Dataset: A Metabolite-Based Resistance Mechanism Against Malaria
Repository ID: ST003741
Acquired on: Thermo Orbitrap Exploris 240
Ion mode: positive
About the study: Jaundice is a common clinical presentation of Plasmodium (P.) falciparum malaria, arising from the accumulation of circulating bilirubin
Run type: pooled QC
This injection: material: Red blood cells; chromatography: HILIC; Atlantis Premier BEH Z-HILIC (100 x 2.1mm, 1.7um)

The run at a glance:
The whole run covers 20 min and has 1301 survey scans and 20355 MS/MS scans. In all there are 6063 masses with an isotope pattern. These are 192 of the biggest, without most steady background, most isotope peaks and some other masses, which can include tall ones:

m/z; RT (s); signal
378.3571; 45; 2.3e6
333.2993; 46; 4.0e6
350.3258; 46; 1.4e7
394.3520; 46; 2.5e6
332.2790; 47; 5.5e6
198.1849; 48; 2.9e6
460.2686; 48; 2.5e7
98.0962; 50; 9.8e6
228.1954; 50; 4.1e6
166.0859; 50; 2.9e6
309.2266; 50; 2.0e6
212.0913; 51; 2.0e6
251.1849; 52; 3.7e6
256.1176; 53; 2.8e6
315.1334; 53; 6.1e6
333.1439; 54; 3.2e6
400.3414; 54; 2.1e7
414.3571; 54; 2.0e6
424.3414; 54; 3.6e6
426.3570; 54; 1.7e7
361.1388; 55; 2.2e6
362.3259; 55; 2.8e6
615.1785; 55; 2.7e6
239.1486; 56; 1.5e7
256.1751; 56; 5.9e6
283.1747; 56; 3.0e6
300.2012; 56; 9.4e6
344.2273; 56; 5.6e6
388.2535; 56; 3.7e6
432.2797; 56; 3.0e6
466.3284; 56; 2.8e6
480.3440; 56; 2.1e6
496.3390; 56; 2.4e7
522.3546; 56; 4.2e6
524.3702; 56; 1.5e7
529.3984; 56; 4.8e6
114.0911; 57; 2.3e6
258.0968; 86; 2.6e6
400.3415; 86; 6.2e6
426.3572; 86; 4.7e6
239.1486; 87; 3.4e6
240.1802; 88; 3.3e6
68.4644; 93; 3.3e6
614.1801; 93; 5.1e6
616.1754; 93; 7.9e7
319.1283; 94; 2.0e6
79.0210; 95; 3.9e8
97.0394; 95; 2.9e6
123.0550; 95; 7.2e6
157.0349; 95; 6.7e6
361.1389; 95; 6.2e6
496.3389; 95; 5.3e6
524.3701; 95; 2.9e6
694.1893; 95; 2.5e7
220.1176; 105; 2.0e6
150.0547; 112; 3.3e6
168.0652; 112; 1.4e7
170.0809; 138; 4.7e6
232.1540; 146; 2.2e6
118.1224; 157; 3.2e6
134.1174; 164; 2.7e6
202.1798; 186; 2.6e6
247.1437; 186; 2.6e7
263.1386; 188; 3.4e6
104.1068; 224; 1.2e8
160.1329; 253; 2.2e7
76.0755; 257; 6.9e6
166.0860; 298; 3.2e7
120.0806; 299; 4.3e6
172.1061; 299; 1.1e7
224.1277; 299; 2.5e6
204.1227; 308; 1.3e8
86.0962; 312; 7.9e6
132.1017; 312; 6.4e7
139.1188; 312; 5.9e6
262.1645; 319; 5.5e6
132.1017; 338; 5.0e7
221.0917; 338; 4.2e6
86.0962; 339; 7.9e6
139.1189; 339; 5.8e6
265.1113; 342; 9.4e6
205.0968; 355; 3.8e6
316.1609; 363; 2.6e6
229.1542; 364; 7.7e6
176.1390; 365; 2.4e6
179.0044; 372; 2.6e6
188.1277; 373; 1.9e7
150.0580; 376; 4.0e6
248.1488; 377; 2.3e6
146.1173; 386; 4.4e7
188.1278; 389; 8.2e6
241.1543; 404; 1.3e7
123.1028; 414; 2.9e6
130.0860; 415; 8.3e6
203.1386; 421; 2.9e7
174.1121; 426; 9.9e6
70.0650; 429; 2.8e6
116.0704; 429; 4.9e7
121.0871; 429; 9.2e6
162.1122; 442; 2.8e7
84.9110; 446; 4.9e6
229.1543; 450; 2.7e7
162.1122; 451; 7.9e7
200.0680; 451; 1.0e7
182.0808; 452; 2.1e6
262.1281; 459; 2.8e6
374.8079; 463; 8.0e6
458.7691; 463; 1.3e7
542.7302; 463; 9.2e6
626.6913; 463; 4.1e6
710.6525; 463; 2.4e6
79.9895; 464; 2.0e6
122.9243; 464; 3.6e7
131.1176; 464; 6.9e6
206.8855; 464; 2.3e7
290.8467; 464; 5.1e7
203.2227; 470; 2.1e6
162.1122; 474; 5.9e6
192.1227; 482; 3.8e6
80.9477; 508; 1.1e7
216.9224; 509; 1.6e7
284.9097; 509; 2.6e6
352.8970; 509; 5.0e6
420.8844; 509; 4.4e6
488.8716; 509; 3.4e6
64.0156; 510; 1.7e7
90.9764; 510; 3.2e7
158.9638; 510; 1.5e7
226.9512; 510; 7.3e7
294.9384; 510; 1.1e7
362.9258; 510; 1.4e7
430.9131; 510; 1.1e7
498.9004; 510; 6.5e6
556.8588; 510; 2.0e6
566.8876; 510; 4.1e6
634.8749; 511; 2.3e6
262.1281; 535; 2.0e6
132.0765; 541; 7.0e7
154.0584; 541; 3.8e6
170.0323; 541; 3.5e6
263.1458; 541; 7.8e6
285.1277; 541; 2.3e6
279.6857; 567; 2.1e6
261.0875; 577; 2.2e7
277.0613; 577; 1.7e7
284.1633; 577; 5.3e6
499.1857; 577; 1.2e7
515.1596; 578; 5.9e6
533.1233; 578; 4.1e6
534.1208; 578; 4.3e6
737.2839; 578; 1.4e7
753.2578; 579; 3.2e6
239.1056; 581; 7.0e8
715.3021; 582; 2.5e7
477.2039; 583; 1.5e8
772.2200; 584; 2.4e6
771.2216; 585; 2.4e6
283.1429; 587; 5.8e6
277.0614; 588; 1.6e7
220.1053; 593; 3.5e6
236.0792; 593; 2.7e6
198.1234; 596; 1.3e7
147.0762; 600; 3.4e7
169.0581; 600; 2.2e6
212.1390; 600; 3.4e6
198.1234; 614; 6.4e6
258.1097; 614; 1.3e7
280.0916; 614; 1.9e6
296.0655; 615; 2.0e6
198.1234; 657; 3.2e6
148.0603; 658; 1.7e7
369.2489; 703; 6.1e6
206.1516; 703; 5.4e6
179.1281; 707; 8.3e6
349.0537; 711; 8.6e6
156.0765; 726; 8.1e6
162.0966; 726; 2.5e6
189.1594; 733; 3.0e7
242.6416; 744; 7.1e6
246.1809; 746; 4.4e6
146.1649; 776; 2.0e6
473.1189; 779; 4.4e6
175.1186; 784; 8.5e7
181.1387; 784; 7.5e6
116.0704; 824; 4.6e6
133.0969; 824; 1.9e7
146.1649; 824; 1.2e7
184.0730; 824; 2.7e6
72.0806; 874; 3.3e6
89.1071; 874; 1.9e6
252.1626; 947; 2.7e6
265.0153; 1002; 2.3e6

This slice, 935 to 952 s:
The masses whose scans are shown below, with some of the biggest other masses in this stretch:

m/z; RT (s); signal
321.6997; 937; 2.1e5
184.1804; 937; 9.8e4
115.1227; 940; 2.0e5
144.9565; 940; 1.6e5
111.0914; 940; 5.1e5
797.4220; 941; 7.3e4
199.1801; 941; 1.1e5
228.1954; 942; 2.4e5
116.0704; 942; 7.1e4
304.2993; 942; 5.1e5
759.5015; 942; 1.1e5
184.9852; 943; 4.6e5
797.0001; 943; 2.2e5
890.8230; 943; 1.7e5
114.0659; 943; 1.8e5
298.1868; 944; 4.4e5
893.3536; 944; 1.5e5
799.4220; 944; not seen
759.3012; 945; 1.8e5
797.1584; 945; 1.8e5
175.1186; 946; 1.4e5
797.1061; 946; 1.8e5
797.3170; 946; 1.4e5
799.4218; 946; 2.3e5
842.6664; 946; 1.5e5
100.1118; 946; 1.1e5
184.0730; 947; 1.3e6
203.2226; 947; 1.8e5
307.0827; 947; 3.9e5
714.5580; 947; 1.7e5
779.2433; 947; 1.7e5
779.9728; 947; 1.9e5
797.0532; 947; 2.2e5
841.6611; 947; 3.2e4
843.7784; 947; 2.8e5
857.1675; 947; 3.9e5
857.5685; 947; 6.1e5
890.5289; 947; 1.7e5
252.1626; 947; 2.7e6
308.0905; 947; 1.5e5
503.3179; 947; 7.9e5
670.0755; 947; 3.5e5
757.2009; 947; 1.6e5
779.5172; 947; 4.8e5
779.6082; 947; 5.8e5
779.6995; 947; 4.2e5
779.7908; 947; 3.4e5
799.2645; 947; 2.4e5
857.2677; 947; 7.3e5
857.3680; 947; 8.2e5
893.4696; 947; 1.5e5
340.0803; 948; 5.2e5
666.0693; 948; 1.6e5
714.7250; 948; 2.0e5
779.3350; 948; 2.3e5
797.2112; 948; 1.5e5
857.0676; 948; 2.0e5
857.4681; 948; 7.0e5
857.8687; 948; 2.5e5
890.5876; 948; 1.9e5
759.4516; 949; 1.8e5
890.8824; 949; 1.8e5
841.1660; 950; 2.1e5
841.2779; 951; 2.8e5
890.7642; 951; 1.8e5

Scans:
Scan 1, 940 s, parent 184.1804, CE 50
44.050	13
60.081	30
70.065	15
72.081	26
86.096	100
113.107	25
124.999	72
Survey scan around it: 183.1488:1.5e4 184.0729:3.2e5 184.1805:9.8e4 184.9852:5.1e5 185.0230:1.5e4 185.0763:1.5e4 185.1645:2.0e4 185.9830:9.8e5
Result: Best ion formula, uncertain: C10H22N3+. The spectrum may be mixed.
Fragment ions:
44.050 = C2H6N+
60.081 = C3H10N+
70.065 = C4H8N+
72.081 = C4H10N+
86.096 = C5H12N+ (loss of C5H10N2)
113.107 = C6H13N2+ (loss of C4H9N)

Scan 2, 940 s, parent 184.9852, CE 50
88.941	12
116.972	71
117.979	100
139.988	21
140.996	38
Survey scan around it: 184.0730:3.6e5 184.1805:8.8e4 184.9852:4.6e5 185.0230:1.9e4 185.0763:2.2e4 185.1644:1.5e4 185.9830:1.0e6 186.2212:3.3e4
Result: Likely inorganic or metal-containing ion.

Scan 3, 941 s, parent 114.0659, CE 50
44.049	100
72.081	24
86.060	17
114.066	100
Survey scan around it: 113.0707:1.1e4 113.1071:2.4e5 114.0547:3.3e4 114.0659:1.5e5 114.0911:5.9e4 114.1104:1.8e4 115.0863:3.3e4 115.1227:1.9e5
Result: [M+H]+ of C4H7N3O, probably Creatinine, CN1CC(=O)NC1=N. Likely class: Carboxylic acids and derivatives.
Candidates for C4H7N3O [M+H]+, with the chance of each:
Creatinine, CN1CC(=O)NC1=N 0.86
other 0.14
Fragment ions:
44.049 = C2H6N+ (loss of C2H2N2O)
114.066 = precursor

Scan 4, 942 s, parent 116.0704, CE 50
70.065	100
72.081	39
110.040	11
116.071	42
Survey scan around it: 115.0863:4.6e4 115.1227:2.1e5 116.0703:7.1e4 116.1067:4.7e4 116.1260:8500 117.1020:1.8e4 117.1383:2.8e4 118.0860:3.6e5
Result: C5H10NO2+; most likely C5H9NO2 as [M+H]+. No structure assigned. Likely class: Carboxylic acids and derivatives.
Candidates for C5H9NO2 [M+H]+, with the chance of each:
Proline, O=C(O)C1CCCN1 0.34
other 0.66
Fragment ions:
70.065 = C4H8N+ (loss of CH2O2)
72.081 = C4H10N+ (loss of CO2)
116.071 = precursor

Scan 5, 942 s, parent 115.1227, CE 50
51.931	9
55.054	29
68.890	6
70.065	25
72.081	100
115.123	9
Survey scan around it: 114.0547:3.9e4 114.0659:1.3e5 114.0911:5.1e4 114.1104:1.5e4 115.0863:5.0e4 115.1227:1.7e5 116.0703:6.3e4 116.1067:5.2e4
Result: C6H15N2+; most likely C6H14N2 as [M+H]+. No structure assigned.
Candidates for C6H14N2 [M+H]+, with the chance of each:
2,4,5-trimethylimidazolidine, CC1NC(C)C(C)N1 0.05
2-methyl-1,3-diazepane, CC1NCCCCN1 0.04
N'-ethenylbutane-1,4-diamine, C=CNCCCCN 0.04
2-(aziridin-1-yl)-2-methylpropan-1-amine, CC(C)(CN)N1CC1 0.03
other 0.84
Fragment ions:
55.054 = C4H7+ (loss of C2H8N2)
70.065 = C4H8N+ (loss of C2H7N)
72.081 = C4H10N+ (loss of C2H5N)
115.123 = precursor

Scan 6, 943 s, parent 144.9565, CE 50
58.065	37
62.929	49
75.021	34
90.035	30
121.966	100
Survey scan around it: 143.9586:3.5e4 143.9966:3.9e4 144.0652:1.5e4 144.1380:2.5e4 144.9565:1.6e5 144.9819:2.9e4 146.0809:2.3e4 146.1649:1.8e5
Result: Likely inorganic or metal-containing ion. A better scan would help confirm this.

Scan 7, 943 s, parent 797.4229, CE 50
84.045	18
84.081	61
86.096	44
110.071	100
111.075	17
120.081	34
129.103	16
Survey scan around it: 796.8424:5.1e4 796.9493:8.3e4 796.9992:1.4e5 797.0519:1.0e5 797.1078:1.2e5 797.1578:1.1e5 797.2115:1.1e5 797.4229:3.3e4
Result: Formula: undetermined. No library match. The spectrum may be mixed.

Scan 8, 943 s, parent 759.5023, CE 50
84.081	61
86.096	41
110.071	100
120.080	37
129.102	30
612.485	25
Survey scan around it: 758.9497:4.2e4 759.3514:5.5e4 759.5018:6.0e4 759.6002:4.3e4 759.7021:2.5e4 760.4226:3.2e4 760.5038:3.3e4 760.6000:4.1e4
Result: Formula: undetermined. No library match. The spectrum may be mixed.

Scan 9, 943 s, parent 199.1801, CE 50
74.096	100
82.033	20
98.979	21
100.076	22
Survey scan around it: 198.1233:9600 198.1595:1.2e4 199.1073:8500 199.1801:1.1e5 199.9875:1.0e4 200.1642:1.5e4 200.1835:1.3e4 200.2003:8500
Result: C11H23N2O+; most likely C11H22N2O as [M+H]+. No structure assigned. Likely class: Organic carbonic acids and derivatives.
Candidates for C11H22N2O [M+H]+, with the chance of each:
3-cyclohexyl-1,1-diethylurea, CCN(CC)C(=O)NC1CCCCC1 0.28
other 0.72
Fragment ions:
74.096 = C4H12N+
100.076 = C5H10NO+ (loss of C6H13N)

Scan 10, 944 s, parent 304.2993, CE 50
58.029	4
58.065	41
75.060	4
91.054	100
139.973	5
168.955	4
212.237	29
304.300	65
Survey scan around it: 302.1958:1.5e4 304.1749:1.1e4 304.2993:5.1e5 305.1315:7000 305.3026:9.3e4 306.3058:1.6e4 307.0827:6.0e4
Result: The ion is C21H38N+. Likely class: Benzene and substituted derivatives.
Fragment ions:
58.065 = C3H8N+
91.054 = C7H7+
212.237 = C14H30N+ (loss of C7H8)
304.300 = precursor

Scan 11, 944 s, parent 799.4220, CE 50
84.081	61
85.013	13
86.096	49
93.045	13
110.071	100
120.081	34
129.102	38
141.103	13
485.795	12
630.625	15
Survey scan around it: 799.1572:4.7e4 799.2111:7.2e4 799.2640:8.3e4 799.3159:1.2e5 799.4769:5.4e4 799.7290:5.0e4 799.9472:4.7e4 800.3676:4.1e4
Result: Formula: undetermined. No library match.

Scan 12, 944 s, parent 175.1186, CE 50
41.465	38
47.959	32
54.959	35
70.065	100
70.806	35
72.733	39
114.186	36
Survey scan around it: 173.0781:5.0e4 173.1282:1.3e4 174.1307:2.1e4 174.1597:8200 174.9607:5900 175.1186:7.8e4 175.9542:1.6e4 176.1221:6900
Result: C6H15N4O2+; most likely C6H14N4O2 as [M+H]+. No structure assigned. Much of the strong signal is not assigned to this ion.

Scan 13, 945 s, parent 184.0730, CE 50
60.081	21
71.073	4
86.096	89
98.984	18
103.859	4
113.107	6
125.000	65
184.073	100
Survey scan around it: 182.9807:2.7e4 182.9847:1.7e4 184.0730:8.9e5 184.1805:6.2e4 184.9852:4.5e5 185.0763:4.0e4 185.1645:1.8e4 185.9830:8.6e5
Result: C5H15NO4P, seen as [M]+; assigned to Phosphocholine, C[N+](C)(C)CCOP(=O)([O-])O.
Candidates for C5H14NO4P [M]+, with the chance of each:
Phosphocholine, C[N+](C)(C)CCOP(=O)([O-])O 0.97
other 0.03
Fragment ions:
60.081 = C3H10N+ protonated trimethylamine
86.096 = C5H12N+ (loss of H3PO4)
98.984 = H4O4P+ (loss of C5H11N)
125.000 = C2H6O4P+ (loss of C3H9N)
184.073 = precursor

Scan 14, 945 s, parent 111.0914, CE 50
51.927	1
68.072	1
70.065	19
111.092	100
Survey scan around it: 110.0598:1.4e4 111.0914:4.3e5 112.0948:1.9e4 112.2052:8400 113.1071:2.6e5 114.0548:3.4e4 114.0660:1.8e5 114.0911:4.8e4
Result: The ion is C6H11N2+.
Fragment ions:
70.065 = C4H8N+ (loss of C2H3N)
111.092 = precursor

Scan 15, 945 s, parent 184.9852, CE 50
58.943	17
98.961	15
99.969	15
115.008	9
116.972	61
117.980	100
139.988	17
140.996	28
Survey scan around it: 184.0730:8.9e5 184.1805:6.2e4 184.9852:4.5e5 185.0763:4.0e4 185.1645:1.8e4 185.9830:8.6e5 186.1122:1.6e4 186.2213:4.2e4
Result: Likely inorganic or metal-containing ion.

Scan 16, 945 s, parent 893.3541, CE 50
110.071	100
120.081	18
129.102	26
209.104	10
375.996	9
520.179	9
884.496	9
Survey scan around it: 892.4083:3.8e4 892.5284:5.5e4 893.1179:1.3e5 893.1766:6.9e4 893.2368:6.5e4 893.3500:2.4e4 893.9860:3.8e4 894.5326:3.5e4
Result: Formula: undetermined. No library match. The spectrum may be mixed.

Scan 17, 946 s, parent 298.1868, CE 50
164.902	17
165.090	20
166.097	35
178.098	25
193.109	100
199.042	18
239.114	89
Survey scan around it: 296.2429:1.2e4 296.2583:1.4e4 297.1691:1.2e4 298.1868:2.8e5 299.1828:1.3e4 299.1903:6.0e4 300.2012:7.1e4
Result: Best ion formula, uncertain: C13H24N5O3+. Likely class: Carboxylic acids and derivatives.
Candidates for C13H24N5O3 [M]+, with the chance of each:
Diphthamide, C[N+](C)(C)C(CCc1nc(CC(N)C(=O)O)c[nH]1)C(N)=O 0.26
other 0.74
Fragment ions:
165.090 = C10H13O2+
166.097 = C8H12N3O+
178.098 = C9H12N3O+
193.109 = C9H13N4O+
239.114 = C10H15N4O3+ (loss of C3H9N)

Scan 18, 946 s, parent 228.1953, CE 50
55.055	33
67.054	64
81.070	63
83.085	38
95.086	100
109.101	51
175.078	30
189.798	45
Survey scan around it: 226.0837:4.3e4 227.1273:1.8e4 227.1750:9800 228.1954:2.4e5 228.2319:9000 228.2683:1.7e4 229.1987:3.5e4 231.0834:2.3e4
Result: The ion is C13H26NO2+.
Fragment ions:
55.055 = C4H7+
67.054 = C5H7+
81.070 = C6H9+
83.085 = C6H11+
95.086 = C7H11+
109.101 = C8H13+

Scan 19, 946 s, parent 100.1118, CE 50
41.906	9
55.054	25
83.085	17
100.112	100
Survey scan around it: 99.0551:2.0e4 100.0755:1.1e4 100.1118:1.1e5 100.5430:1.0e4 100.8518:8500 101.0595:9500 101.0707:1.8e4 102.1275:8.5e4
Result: The ion is C6H14N+.
Fragment ions:
55.054 = C4H7+ (loss of C2H7N)
83.085 = C6H11+ (loss of NH3)
100.112 = precursor

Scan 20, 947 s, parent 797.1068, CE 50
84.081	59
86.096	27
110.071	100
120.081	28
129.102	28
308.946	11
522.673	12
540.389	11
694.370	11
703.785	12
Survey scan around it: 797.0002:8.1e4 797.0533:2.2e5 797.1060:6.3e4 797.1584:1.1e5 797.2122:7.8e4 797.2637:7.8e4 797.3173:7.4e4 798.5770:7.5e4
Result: Formula: undetermined. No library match. The spectrum may be mixed.

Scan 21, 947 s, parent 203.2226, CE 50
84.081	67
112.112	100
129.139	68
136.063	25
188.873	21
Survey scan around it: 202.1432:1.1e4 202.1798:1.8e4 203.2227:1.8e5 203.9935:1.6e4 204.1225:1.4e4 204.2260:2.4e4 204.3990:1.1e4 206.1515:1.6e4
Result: C10H27N4+; most likely C10H26N4 as [M+H]+. No structure assigned. Much of the strong signal is not assigned to this ion.

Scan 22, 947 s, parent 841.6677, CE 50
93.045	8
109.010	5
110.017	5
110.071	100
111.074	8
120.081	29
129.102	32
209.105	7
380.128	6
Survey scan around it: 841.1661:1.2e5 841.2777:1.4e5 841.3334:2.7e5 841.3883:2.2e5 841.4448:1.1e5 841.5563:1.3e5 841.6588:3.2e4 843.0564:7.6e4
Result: Formula: undetermined. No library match.

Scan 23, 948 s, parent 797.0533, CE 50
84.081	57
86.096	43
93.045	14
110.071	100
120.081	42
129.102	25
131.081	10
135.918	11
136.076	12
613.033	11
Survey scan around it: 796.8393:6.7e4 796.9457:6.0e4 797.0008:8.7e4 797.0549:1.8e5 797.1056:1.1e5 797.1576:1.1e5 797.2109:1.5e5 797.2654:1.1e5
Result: Formula: undetermined. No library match. The spectrum may be mixed.

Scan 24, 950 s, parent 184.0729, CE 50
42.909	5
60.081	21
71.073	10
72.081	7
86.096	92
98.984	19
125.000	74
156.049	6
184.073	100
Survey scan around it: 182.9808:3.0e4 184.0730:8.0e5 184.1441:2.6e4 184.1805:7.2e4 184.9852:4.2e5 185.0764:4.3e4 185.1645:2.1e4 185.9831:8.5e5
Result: The ion is C5H15NO4P+.
Fragment ions:
60.081 = C3H10N+
72.081 = C4H10N+
86.096 = C5H12N+ (loss of H3PO4)
98.984 = H4O4P+ (loss of C5H11N)
125.000 = C2H6O4P+ (loss of C3H9N)
184.073 = precursor

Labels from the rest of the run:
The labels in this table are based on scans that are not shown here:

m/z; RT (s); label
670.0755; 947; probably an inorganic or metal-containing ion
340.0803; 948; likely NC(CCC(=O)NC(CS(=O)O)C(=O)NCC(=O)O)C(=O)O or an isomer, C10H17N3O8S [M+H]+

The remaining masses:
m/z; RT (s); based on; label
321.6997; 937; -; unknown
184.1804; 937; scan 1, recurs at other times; tentatively C10H22N3+ (the spectrum may be mixed) (perhaps background, or a peak's tail)
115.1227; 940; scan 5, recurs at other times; probably C6H14N2 [M+H]+ (perhaps background, or a peak's tail)
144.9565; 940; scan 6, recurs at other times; probably an inorganic or metal-containing ion (perhaps background, or a peak's tail)
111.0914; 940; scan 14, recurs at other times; C6H11N2+ (perhaps background, or a peak's tail)
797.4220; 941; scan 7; unknown
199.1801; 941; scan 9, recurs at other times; probably C11H22N2O [M+H]+ (perhaps background, or a peak's tail)
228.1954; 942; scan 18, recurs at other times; C13H26NO2+ (perhaps background, or a peak's tail)
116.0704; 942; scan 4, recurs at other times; probably C5H9NO2 [M+H]+ (perhaps background, or a peak's tail)
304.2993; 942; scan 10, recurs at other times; C21H38N+ (perhaps background, or a peak's tail)
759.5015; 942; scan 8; unknown
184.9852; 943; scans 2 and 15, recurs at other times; probably an inorganic or metal-containing ion (perhaps background, or a peak's tail)
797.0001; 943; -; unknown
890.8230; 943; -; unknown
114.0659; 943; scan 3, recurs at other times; likely Creatinine, C4H7N3O [M+H]+ (perhaps background, or a peak's tail)
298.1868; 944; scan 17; tentatively C13H24N5O3+
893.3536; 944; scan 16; unknown
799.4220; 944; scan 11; unknown
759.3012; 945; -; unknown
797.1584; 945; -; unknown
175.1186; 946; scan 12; probably C6H14N4O2 [M+H]+ (the spectrum may be mixed)
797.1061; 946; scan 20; unknown
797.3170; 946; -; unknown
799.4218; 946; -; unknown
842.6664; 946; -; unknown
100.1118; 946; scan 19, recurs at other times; C6H14N+ (perhaps background, or a peak's tail)
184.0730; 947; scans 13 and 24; Phosphocholine, C5H15NO4P [M]+
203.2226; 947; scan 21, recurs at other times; probably C10H26N4 [M+H]+ (the spectrum may be mixed) (perhaps background, or a peak's tail)
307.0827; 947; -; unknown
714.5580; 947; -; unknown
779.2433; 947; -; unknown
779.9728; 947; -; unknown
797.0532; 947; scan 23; unknown
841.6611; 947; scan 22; unknown
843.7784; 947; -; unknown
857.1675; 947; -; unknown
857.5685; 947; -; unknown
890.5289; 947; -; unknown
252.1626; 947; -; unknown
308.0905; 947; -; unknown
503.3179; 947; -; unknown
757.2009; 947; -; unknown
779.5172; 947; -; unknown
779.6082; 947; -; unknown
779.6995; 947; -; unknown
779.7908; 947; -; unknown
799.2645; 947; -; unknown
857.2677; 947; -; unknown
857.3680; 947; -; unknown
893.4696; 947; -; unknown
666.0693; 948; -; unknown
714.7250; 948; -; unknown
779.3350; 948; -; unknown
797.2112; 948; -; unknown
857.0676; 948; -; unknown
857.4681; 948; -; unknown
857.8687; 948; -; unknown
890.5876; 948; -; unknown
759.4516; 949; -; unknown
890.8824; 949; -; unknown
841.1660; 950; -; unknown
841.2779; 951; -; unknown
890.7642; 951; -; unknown